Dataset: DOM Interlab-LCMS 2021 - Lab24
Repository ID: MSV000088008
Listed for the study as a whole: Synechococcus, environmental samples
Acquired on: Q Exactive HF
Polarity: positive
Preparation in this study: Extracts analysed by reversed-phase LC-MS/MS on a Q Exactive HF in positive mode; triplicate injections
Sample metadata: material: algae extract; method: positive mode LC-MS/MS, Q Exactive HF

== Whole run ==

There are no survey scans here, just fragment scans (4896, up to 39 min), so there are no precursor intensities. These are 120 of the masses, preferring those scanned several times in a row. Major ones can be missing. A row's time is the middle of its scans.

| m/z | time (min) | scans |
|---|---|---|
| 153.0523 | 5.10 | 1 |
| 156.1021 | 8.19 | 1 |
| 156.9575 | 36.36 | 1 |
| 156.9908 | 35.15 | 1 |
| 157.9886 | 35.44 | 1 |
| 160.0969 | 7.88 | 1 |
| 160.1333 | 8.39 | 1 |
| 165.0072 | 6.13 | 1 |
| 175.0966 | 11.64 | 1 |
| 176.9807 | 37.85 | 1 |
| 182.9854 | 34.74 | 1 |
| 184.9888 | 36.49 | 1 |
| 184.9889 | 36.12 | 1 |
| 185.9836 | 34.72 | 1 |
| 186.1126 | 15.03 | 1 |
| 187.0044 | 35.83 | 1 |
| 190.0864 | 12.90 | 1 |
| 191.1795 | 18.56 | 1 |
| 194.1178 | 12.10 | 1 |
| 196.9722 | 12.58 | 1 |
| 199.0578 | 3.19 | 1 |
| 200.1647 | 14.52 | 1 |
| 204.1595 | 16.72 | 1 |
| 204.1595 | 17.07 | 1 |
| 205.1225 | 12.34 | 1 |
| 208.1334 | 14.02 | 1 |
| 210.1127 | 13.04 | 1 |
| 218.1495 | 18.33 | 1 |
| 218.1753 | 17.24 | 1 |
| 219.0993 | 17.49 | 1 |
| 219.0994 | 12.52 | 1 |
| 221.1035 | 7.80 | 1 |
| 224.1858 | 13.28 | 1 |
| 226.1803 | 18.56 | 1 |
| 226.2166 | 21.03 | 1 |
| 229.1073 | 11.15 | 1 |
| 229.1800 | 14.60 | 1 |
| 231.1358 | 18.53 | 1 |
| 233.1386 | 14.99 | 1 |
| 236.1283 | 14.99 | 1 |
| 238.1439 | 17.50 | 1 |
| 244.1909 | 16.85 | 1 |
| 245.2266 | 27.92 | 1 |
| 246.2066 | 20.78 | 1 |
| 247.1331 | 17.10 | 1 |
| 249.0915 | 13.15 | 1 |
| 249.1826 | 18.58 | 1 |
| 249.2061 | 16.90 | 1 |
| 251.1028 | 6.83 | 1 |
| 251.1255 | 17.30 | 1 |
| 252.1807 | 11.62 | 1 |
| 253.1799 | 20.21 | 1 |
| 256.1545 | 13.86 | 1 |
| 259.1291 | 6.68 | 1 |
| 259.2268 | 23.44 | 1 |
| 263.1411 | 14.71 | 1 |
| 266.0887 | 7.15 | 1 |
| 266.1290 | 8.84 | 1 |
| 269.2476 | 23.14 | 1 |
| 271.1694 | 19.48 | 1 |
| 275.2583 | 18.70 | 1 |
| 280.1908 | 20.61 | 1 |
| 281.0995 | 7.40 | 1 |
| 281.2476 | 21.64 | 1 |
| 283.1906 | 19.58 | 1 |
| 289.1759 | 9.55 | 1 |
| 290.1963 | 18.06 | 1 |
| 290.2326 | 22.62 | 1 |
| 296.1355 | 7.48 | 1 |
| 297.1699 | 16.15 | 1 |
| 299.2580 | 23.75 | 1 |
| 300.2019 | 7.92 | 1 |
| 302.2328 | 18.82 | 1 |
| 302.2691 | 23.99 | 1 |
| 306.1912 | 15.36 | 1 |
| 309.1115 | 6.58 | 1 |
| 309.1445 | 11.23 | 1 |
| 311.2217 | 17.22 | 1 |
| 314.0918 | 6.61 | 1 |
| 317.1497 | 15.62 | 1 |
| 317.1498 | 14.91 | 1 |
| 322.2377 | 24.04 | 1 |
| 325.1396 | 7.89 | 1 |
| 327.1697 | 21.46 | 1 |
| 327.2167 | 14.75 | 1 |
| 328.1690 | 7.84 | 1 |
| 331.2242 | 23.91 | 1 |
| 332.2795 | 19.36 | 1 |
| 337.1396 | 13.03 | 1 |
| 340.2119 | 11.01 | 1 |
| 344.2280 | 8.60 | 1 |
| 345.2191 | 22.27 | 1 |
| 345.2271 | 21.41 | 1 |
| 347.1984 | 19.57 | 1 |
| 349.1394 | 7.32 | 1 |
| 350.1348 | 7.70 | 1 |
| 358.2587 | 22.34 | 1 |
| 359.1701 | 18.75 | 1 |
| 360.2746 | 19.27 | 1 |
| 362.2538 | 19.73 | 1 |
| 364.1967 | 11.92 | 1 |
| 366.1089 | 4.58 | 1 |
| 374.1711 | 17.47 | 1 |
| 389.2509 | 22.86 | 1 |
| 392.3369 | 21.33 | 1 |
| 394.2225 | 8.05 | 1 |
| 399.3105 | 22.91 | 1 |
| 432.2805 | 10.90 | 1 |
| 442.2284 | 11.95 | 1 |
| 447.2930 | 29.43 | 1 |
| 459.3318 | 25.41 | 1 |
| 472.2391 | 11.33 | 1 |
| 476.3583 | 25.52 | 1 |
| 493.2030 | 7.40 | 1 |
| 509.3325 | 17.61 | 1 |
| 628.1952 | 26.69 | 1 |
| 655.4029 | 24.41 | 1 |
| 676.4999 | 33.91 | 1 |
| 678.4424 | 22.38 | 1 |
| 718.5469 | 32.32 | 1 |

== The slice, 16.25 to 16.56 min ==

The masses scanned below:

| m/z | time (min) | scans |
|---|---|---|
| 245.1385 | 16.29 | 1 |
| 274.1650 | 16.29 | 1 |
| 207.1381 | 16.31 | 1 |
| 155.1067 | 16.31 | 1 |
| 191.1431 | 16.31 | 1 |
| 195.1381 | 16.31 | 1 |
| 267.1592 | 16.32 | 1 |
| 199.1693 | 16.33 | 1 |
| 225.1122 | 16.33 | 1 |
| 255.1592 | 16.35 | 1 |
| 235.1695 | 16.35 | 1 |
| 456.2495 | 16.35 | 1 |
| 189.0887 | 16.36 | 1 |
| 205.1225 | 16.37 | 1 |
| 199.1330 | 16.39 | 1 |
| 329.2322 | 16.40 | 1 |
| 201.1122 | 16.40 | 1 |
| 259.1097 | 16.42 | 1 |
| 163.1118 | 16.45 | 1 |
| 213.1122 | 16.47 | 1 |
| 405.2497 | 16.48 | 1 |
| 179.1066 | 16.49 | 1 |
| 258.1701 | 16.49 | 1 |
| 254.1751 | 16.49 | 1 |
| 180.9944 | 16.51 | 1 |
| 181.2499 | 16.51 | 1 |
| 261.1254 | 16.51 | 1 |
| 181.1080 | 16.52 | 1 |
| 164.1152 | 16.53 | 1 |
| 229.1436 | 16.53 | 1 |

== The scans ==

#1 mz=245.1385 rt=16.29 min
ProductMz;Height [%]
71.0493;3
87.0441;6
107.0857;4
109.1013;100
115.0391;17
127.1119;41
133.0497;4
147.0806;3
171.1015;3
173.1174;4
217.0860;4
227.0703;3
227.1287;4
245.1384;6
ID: Tentative composition C12H21O5+. Confidence 0.65.
Annotated peaks:
  245.1384 precursor
  227.1287 C12H19O4+ (loss of H2O)
  173.1174 C9H17O3+ (loss of C3H4O2)
  133.0497 C5H9O4+ (loss of C7H12O)
  127.1119 C8H15O+ (loss of C4H6O4)
  115.0391 C5H7O3+ (loss of C7H14O2)
  109.1013 C8H13+ (loss of C4H8O5)
  107.0857 C8H11+ (loss of C4H10O5)
  87.0441 C4H7O2+ (loss of C8H14O3)

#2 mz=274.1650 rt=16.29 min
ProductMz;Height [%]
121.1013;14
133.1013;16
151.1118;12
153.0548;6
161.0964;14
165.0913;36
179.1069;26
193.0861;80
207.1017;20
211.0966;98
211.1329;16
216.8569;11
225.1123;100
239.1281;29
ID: Likely formula C13H20O5 ([M+NH4]+, ion C13H24NO5+). Confidence 0.99.
Annotated peaks:
  239.1281 C13H19O4+ (loss of H2O + NH3)
  225.1123 C12H17O4+
  211.1329 C12H19O3+ (loss of CH5NO2)
  211.0966 C11H15O4+
  207.1017 C12H15O3+
  193.0861 C11H13O3+
  179.1069 C11H15O2+
  165.0913 C10H13O2+
  161.0964 C11H13O+
  151.1118 C10H15O+ (loss of C3H9NO4)
  133.1013 C10H13+

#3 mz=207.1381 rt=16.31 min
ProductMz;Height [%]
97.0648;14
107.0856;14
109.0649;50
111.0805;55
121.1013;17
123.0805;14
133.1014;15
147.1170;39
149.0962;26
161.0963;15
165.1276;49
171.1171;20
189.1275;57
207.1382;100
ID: Composition C13H19O2+; not identified further. Confidence 1.00.
Annotated peaks:
  207.1382 precursor
  189.1275 C13H17O+ (loss of H2O)
  171.1171 C13H15+ (loss of 2 H2O)
  165.1276 C11H17O+ (loss of C2H2O)
  161.0963 C11H13O+ (loss of C2H6O)
  149.0962 C10H13O+ (loss of C3H6O)
  147.1170 C11H15+ (loss of C2H4O2)
  133.1014 C10H13+ (loss of C3H6O2)
  123.0805 C8H11O+ (loss of C5H8O)
  111.0805 C7H11O+ (loss of C6H8O)
  109.0649 C7H9O+ (loss of C6H10O)
  107.0856 C8H11+ (loss of C5H8O2)
  97.0648 C6H9O+ (loss of C7H10O)

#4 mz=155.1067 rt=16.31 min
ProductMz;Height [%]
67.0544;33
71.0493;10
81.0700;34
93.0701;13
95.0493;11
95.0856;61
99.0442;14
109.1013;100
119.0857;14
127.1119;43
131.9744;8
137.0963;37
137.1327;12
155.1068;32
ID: Likely formula C9H14O2 ([M+H]+, ion C9H15O2+). Confidence 0.99.
Annotated peaks:
  155.1068 precursor
  137.0963 C9H13O+ (loss of H2O)
  127.1119 C8H15O+ (loss of CO)
  119.0857 C9H11+ (loss of 2 H2O)
  109.1013 C8H13+ (loss of CH2O2)
  99.0442 C5H7O2+ (loss of C4H8)
  95.0856 C7H11+ (loss of C2H4O2)
  95.0493 C6H7O+ (loss of C3H8O)
  93.0701 C7H9+ (loss of C2H6O2)
  81.0700 C6H9+ (loss of C3H6O2)
  71.0493 C4H7O+ (loss of C5H8O)
  67.0544 C5H7+ (loss of C4H8O2)
Possible structures for C9H14O2 [M+H]+ (probability):
  4-Oxo-2-nonenal, CCCCCC(=O)C=CC=O (0.17)
  5-pentyl-3H-furan-2-one, CCCCCC1=CCC(=O)O1 (0.10)
  2-oxonon-3-enal, CCCCCC=CC(=O)C=O (0.07)
  not listed (0.66)

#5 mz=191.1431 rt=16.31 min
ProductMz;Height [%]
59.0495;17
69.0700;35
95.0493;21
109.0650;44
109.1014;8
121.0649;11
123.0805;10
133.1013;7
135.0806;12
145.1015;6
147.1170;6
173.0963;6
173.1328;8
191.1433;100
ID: Composition C13H19O+; not identified further. Confidence 1.00.
Annotated peaks:
  191.1433 precursor
  173.1328 C13H17+ (loss of H2O)
  147.1170 C11H15+ (loss of C2H4O)
  145.1015 C11H13+ (loss of C2H6O)
  135.0806 C9H11O+ (loss of C4H8)
  133.1013 C10H13+ (loss of C3H6O)
  123.0805 C8H11O+ (loss of C5H8)
  121.0649 C8H9O+ (loss of C5H10)
  109.1014 C8H13+ (loss of C5H6O)
  109.0650 C7H9O+ (loss of C6H10)
  95.0493 C6H7O+ (loss of C7H12)
  69.0700 C5H9+ (loss of C8H10O)
  59.0495 C3H7O+ (loss of C10H12)

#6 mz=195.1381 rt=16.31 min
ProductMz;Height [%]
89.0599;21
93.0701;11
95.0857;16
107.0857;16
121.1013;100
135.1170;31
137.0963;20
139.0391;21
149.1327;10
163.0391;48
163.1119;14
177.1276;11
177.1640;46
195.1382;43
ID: Composition C12H19O2+; not identified further. Confidence 1.00.
Annotated peaks:
  195.1382 precursor
  177.1276 C12H17O+ (loss of H2O)
  163.1119 C11H15O+ (loss of CH4O)
  149.1327 C11H17+ (loss of CH2O2)
  137.0963 C9H13O+ (loss of C3H6O)
  135.1170 C10H15+ (loss of C2H4O2)
  107.0857 C8H11+ (loss of C4H8O2)
  95.0857 C7H11+ (loss of C5H8O2)
  93.0701 C7H9+ (loss of C5H10O2)

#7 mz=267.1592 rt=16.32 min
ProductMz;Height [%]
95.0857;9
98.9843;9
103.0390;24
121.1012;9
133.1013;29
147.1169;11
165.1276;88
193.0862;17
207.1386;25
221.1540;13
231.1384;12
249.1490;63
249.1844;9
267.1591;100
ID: Composition C15H23O4+; not identified further. Confidence 1.00.
Annotated peaks:
  267.1591 precursor
  249.1490 C15H21O3+ (loss of H2O)
  231.1384 C15H19O2+ (loss of 2 H2O)
  221.1540 C14H21O2+ (loss of CH2O2)
  207.1386 C13H19O2+ (loss of C2H4O2)
  193.0862 C11H13O3+ (loss of C4H10O)
  165.1276 C11H17O+ (loss of C4H6O3)
  147.1169 C11H15+ (loss of C4H8O4)
  133.1013 C10H13+ (loss of C5H10O4)
  103.0390 C4H7O3+ (loss of C11H16O)
  95.0857 C7H11+ (loss of C8H12O4)

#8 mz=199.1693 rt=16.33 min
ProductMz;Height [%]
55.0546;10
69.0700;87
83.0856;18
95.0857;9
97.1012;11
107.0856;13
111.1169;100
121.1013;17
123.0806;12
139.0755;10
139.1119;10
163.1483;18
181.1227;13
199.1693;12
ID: Likely formula C12H22O2 ([M+H]+, ion C12H23O2+). Confidence 0.91.
Annotated peaks:
  199.1693 precursor
  163.1483 C12H19+ (loss of 2 H2O)
  139.1119 C9H15O+ (loss of C3H8O)
  111.1169 C8H15+ (loss of C4H8O2)
  107.0856 C8H11+
  97.1012 C7H13+ (loss of C5H10O2)
  95.0857 C7H11+ (loss of C5H12O2)
  83.0856 C6H11+ (loss of C6H12O2)
  69.0700 C5H9+ (loss of C7H14O2)
  55.0546 C4H7+ (loss of C8H16O2)

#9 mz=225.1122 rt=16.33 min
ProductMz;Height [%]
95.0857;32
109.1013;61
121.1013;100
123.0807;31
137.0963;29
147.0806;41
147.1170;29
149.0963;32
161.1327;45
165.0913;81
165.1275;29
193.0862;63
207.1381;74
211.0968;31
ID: Likely formula C12H16O4 ([M+H]+, ion C12H17O4+). Confidence 0.82.
Annotated peaks:
  211.0968 C11H15O4+ (loss of CH2)
  193.0862 C11H13O3+ (loss of CH4O)
  165.0913 C10H13O2+ (loss of C2H4O2)
  149.0963 C10H13O+ (loss of C2H4O3)
  147.1170 C11H15+ (loss of CH2O4)
  147.0806 C10H11O+ (loss of C2H6O3)
  137.0963 C9H13O+ (loss of C3H4O3)
  123.0807 C8H11O+ (loss of C4H6O3)
  109.1013 C8H13+ (loss of C4H4O4)
  95.0857 C7H11+ (loss of C5H6O4)

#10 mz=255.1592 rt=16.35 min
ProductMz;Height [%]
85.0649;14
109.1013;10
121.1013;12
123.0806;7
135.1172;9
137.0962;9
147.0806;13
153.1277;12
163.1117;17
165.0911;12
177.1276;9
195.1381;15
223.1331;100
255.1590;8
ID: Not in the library, but it fragments like Methyl jasmonate (CCC=CCC1C(=O)CCC1CC(=O)OC) offset by +30.0106 = +CH2O. So [M+H]+ of C14H22O4. The link is tentative.
Annotated peaks:
  255.1590 precursor
  223.1331 C13H19O3+ (loss of CH4O)
  195.1381 C12H19O2+ (loss of C2H4O2)
  177.1276 C12H17O+ (loss of C2H6O3)
  165.0911 C10H13O2+ (loss of C4H10O2)
  163.1117 C11H15O+ (loss of C3H8O3)
  153.1277 C10H17O+ (loss of C4H6O3)
  137.0962 C9H13O+ (loss of C5H10O3)
  123.0806 C8H11O+ (loss of C6H12O3)
  109.1013 C8H13+ (loss of C6H10O4)
  85.0649 C5H9O+ (loss of C9H14O3)

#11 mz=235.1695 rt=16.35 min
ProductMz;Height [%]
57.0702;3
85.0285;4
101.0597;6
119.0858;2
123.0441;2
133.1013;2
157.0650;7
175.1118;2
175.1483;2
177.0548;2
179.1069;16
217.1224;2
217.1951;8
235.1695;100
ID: Likely formula C15H22O2 ([M+H]+, ion C15H23O2+). Confidence 0.93.
Annotated peaks:
  235.1695 precursor
  179.1069 C11H15O2+ (loss of C4H8)
  175.1483 C13H19+ (loss of C2H4O2)
  175.1118 C12H15O+ (loss of C3H8O)
  133.1013 C10H13+ (loss of C5H10O2)
  123.0441 C7H7O2+ (loss of C8H16)
  119.0858 C9H11+ (loss of C6H12O2)
  101.0597 C5H9O2+ (loss of C10H14)
  85.0285 C4H5O2+ (loss of C11H18)
  57.0702 C4H9+ (loss of C11H14O2)

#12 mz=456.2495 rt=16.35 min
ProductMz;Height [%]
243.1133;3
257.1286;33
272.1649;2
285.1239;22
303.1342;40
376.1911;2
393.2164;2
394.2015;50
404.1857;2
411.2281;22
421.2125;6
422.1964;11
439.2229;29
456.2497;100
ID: Composition C25H34N3O5+; not identified further. Confidence 0.99.
Annotated peaks:
  456.2497 precursor
  439.2229 C25H31N2O5+ (loss of NH3)
  421.2125 C25H29N2O4+ (loss of H2O + NH3)
  411.2281 C24H31N2O4+ (loss of CH3NO)
  394.2015 C24H28NO4+ (loss of CH6N2O)
  376.1911 C24H26NO3+
  303.1342 C16H19N2O4+ (loss of C9H15NO)
  285.1239 C16H17N2O3+ (loss of C9H17NO2)
  272.1649 C17H22NO2+ (loss of C8H12N2O3)
  257.1286 C15H17N2O2+ (loss of C10H17NO3)
  243.1133 C14H15N2O2+

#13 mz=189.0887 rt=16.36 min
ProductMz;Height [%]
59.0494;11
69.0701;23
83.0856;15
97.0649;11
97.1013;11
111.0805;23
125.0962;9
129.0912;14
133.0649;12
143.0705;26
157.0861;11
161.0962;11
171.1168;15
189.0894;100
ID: Composition C10H14NaO2+; not identified further. This ion alone may not settle the call. Confidence 0.91.
Annotated peaks:
  189.0894 precursor
  133.0649 C9H9O+
  129.0912 C7H13O2+ (loss of C3HNa)
  125.0962 C8H13O+ (loss of C2HNaO)
  111.0805 C7H11O+ (loss of C3H3NaO)
  97.1013 C7H13+ (loss of C3HNaO2)
  97.0649 C6H9O+ (loss of C4H5NaO)
  83.0856 C6H11+ (loss of C4H3NaO2)
  69.0701 C5H9+ (loss of C5H5NaO2)
  59.0494 C3H7O+ (loss of C7H7NaO)

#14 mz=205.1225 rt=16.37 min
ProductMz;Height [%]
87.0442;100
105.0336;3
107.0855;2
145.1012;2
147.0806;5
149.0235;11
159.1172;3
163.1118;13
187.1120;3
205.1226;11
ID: Composition C13H17O2+; not identified further. Confidence 0.99.
Annotated peaks:
  205.1226 precursor
  163.1118 C11H15O+ (loss of C2H2O)
  147.0806 C10H11O+ (loss of C3H6O)
  87.0442 C4H7O2+ (loss of C9H10)

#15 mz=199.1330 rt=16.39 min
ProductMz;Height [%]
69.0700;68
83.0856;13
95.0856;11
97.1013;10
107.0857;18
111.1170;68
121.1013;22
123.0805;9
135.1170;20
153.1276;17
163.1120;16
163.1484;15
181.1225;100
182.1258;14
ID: Likely formula C11H18O3 ([M+H]+, ion C11H19O3+). Confidence 0.93.
Annotated peaks:
  181.1225 C11H17O2+ (loss of H2O)
  163.1120 C11H15O+ (loss of 2 H2O)
  153.1276 C10H17O+ (loss of CH2O2)
  135.1170 C10H15+ (loss of CH2O2 + H2O)
  123.0805 C8H11O+ (loss of C3H8O2)
  111.1170 C8H15+ (loss of C3H4O3)
  107.0857 C8H11+ (loss of C3H8O3)
  97.1013 C7H13+ (loss of C4H6O3)
  95.0856 C7H11+ (loss of C4H8O3)
  83.0856 C6H11+ (loss of C5H8O3)
  69.0700 C5H9+ (loss of C6H10O3)

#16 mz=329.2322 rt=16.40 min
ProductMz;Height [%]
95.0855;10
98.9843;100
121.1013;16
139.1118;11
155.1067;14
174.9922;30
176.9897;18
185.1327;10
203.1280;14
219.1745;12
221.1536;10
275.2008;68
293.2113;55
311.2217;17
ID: Composition C18H33O5+; not identified further. Confidence 0.98.
Annotated peaks:
  311.2217 C18H31O4+ (loss of H2O)
  293.2113 C18H29O3+ (loss of 2 H2O)
  275.2008 C18H27O2+ (loss of 3 H2O)
  219.1745 C15H23O+
  203.1280 C10H19O4+ (loss of C8H14O)
  155.1067 C9H15O2+ (loss of C9H18O3)
  139.1118 C9H15O+ (loss of C9H18O4)
  95.0855 C7H11+

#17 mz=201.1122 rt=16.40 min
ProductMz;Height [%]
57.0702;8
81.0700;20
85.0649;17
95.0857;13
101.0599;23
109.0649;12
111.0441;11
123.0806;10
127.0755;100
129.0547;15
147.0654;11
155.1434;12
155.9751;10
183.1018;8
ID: Composition C10H17O4+; not identified further. Confidence 0.99.
Annotated peaks:
  183.1018 C10H15O3+ (loss of H2O)
  147.0654 C6H11O4+ (loss of C4H6)
  129.0547 C6H9O3+ (loss of C4H8O)
  127.0755 C7H11O2+ (loss of C3H6O2)
  123.0806 C8H11O+ (loss of C2H6O3)
  111.0441 C6H7O2+ (loss of C4H10O2)
  109.0649 C7H9O+ (loss of C3H8O3)
  101.0599 C5H9O2+ (loss of C5H8O2)
  95.0857 C7H11+ (loss of C3H6O4)
  85.0649 C5H9O+ (loss of C5H8O3)
  81.0700 C6H9+ (loss of C4H8O4)
  57.0702 C4H9+ (loss of C6H8O4)

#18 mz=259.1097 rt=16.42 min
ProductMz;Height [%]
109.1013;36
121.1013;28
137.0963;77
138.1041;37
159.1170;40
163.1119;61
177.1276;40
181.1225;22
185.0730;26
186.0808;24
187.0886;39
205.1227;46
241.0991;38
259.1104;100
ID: Tentative composition C13H20ClO3+. Confidence 0.59.
Annotated peaks:
  259.1104 precursor
  241.0991 C13H18ClO2+ (loss of H2O)
  205.1227 C13H17O2+
  187.0886 C10H16ClO+ (loss of C3H4O2)
  185.0730 C10H14ClO+ (loss of C3H6O2)
  181.1225 C11H17O2+ (loss of C2H3ClO)
  177.1276 C12H17O+ (loss of CH3ClO2)
  163.1119 C11H15O+ (loss of C2H5ClO2)
  159.1170 C12H15+
  137.0963 C9H13O+ (loss of C4H7ClO2)
  109.1013 C8H13+ (loss of C5H7ClO3)

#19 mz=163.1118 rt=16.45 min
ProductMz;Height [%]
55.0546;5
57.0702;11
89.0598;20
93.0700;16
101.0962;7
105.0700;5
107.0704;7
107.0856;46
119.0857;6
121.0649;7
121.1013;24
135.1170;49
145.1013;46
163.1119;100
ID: Composition C11H15O+; not identified further. Confidence 1.00.
Annotated peaks:
  163.1119 precursor
  145.1013 C11H13+ (loss of H2O)
  135.1170 C10H15+ (loss of CO)
  121.0649 C8H9O+ (loss of C3H6)
  119.0857 C9H11+ (loss of C2H4O)
  107.0856 C8H11+ (loss of C3H4O)
  105.0700 C8H9+ (loss of C3H6O)
  93.0700 C7H9+ (loss of C4H6O)
  57.0702 C4H9+ (loss of C7H6O)
  55.0546 C4H7+ (loss of C7H8O)

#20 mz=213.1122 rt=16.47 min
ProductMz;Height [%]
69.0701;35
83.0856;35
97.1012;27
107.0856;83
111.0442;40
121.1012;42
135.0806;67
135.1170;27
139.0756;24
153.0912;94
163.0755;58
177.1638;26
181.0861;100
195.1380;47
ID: Composition C11H17O4+; not identified further. Confidence 1.00.
Annotated peaks:
  181.0861 C10H13O3+ (loss of CH4O)
  163.0755 C10H11O2+
  153.0912 C9H13O2+ (loss of C2H4O2)
  139.0756 C8H11O2+ (loss of C3H6O2)
  135.1170 C10H15+ (loss of CH2O4)
  135.0806 C9H11O+ (loss of C2H6O3)
  111.0442 C6H7O2+ (loss of C5H10O2)
  107.0856 C8H11+ (loss of C3H6O4)
  97.1012 C7H13+ (loss of C4H4O4)
  83.0856 C6H11+ (loss of C5H6O4)
  69.0701 C5H9+ (loss of C6H8O4)

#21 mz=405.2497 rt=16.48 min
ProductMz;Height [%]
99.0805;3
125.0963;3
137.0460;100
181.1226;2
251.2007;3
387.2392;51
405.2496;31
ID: Likely formula C21H32N4O4 ([M+H]+, ion C21H33N4O4+). Confidence 0.81.
Annotated peaks:
  405.2496 precursor
  387.2392 C21H31N4O3+ (loss of H2O)
  137.0460 C5H5N4O+
Possible structures for C21H32N4O4 [M+H]+ (probability):
  O=C(O)CCCCCCCCCCCCCCC(=O)n1cnc2c(=O)[nH]cnc21 (in silico) (0.07)
  CCCCCCC(C(=O)CCCCCCCC(=O)O)n1cnc2c(=O)[nH]cnc21 (in silico) (0.03)
  not listed (0.90)

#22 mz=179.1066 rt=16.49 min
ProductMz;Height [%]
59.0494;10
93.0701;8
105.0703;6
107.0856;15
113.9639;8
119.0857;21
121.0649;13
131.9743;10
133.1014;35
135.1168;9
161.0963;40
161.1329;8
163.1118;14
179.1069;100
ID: Composition C11H15O2+; not identified further. Confidence 1.00.
Annotated peaks:
  179.1069 precursor
  161.0963 C11H13O+ (loss of H2O)
  135.1168 C10H15+ (loss of CO2)
  133.1014 C10H13+ (loss of CH2O2)
  121.0649 C8H9O+ (loss of C3H6O)
  119.0857 C9H11+ (loss of C2H4O2)
  107.0856 C8H11+ (loss of C3H4O2)
  105.0703 C8H9+ (loss of C3H6O2)
  93.0701 C7H9+ (loss of C4H6O2)
  59.0494 C3H7O+ (loss of C8H8O)

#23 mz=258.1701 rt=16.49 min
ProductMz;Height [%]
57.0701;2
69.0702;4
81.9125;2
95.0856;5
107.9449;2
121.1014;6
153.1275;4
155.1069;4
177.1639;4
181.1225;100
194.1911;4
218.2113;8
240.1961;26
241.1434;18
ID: Composition C13H24NO4+; not identified further. Confidence 1.00.
Annotated peaks:
  241.1434 C13H21O4+ (loss of NH3)
  181.1225 C11H17O2+ (loss of C2H7NO2)
  95.0856 C7H11+ (loss of C6H13NO4)

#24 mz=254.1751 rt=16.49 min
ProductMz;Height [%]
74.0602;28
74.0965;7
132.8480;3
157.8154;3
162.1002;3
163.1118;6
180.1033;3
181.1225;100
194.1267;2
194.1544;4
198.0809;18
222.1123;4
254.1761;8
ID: Likely formula C14H23NO3 ([M+H]+, ion C14H24NO3+). Confidence 0.72.
Annotated peaks:
  254.1761 precursor
  194.1544 C12H20NO+ (loss of C2H4O2)
  181.1225 C11H17O2+ (loss of C3H7NO)
  163.1118 C11H15O+ (loss of C3H9NO2)
  74.0965 C4H12N+ (loss of C10H12O3)
  74.0602 C3H8NO+ (loss of C11H16O2)

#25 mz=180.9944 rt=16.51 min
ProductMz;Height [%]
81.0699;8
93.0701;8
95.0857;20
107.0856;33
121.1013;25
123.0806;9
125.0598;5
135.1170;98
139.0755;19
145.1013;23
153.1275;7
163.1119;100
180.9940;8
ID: Formula: undetermined. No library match.

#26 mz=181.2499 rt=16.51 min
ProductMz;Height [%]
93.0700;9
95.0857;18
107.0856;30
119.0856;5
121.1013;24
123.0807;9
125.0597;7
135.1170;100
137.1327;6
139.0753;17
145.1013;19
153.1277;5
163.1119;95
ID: Formula: undetermined. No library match.

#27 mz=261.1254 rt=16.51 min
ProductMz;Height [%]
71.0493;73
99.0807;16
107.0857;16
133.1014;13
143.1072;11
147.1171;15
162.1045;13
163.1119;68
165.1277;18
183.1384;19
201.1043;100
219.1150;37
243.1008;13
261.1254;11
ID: Mass differences fit C2H2O to 219.1150, C2H4O2 to 201.1043. Formula candidates: C12H22O4P+ 0.77; C13H22ClO3+ 0.11. If right, neutral C12H21O4P, [M+H]+. Under C12H22O4P+: peaks explained: 219.1150 C10H20O3P+, 165.1277 C11H17O+, 163.1119 C11H15O+, 147.1171 C11H15+, 133.1014 C10H13+, 107.0857 C8H11+, 99.0807 C6H11O+, 71.0493 C4H7O+. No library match.

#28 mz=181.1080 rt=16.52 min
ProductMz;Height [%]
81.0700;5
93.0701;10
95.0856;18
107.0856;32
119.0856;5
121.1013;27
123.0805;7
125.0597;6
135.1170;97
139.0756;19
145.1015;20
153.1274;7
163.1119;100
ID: Fragments with one fitting formula: 139.0756 C8H11O2+, 135.1170 C10H15+, 125.0597 C7H9O2+, 123.0805 C8H11O+, 119.0856 C9H11+, 107.0856 C8H11+. Formula: undetermined. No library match.

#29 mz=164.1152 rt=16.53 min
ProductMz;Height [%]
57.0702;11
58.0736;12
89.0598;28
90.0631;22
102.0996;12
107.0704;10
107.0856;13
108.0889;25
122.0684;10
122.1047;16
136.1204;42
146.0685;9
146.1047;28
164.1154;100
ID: Tentative composition C11H15O+. What was isolated is the M+1 isotope of that ion.

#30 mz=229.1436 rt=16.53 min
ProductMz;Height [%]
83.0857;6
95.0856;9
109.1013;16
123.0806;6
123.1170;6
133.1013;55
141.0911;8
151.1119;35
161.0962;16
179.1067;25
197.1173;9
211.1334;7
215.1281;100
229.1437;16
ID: Likely formula C12H20O4 ([M+H]+, ion C12H21O4+). Confidence 0.96.
Annotated peaks:
  229.1437 precursor
  215.1281 C11H19O4+ (loss of CH2)
  211.1334 C12H19O3+ (loss of H2O)
  197.1173 C11H17O3+ (loss of CH4O)
  179.1067 C11H15O2+
  161.0962 C11H13O+
  151.1119 C10H15O+ (loss of C2H6O3)
  141.0911 C8H13O2+ (loss of C4H8O2)
  133.1013 C10H13+
  123.1170 C9H15+ (loss of C3H6O4)
  123.0806 C8H11O+ (loss of C4H10O3)
  109.1013 C8H13+ (loss of C4H8O4)
  95.0856 C7H11+ (loss of C5H10O4)
  83.0857 C6H11+ (loss of C6H10O4)

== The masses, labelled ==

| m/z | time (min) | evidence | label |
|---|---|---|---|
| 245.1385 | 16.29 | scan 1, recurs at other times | tentatively C12H21O5+ (perhaps background, or a peak's tail) |
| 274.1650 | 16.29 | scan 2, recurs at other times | probably C13H20O5 [M+NH4]+ (perhaps background, or a peak's tail) |
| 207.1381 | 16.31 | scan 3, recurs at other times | C13H19O2+ (perhaps background, or a peak's tail) |
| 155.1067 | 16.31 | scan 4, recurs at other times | probably C9H14O2 [M+H]+ (perhaps background, or a peak's tail) |
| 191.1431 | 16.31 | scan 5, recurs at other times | C13H19O+ (perhaps background, or a peak's tail) |
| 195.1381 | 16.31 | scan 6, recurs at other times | C12H19O2+ (perhaps background, or a peak's tail) |
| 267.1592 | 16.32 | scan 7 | C15H23O4+ |
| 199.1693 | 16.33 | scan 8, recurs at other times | probably C12H22O2 [M+H]+ (perhaps background, or a peak's tail) |
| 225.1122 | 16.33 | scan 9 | probably C12H16O4 [M+H]+ |
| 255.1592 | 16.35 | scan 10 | probably C14H22O4 [M+H]+ |
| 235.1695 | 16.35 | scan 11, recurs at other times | probably C15H22O2 [M+H]+ (perhaps background, or a peak's tail) |
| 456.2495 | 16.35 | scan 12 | C25H34N3O5+ |
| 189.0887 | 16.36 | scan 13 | probably C10H14NaO2+ |
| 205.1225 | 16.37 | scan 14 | C13H17O2+ |
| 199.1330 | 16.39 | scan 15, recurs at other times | probably C11H18O3 [M+H]+ (perhaps background, or a peak's tail) |
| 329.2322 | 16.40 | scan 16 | C18H33O5+ |
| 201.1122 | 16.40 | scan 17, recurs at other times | C10H17O4+ (perhaps background, or a peak's tail) |
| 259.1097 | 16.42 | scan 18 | tentatively C13H20ClO3+ |
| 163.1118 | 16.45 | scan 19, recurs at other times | C11H15O+ (perhaps background, or a peak's tail) |
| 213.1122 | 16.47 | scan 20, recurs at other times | C11H17O4+ (perhaps background, or a peak's tail) |
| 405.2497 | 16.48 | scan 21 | probably C21H32N4O4 [M+H]+ |
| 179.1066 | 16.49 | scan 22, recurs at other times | C11H15O2+ (perhaps background, or a peak's tail) |
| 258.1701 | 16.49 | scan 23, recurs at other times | C13H24NO4+ (perhaps background, or a peak's tail) |
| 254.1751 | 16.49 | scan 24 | probably C14H23NO3 [M+H]+ |
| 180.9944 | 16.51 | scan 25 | not assigned |
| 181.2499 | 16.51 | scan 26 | not assigned |
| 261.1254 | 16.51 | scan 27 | not assigned |
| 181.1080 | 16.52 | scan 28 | not assigned |
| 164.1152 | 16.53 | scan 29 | perhaps an isotope peak of C11H15O+ |
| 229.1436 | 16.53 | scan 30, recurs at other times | probably C12H20O4 [M+H]+ (perhaps background, or a peak's tail) |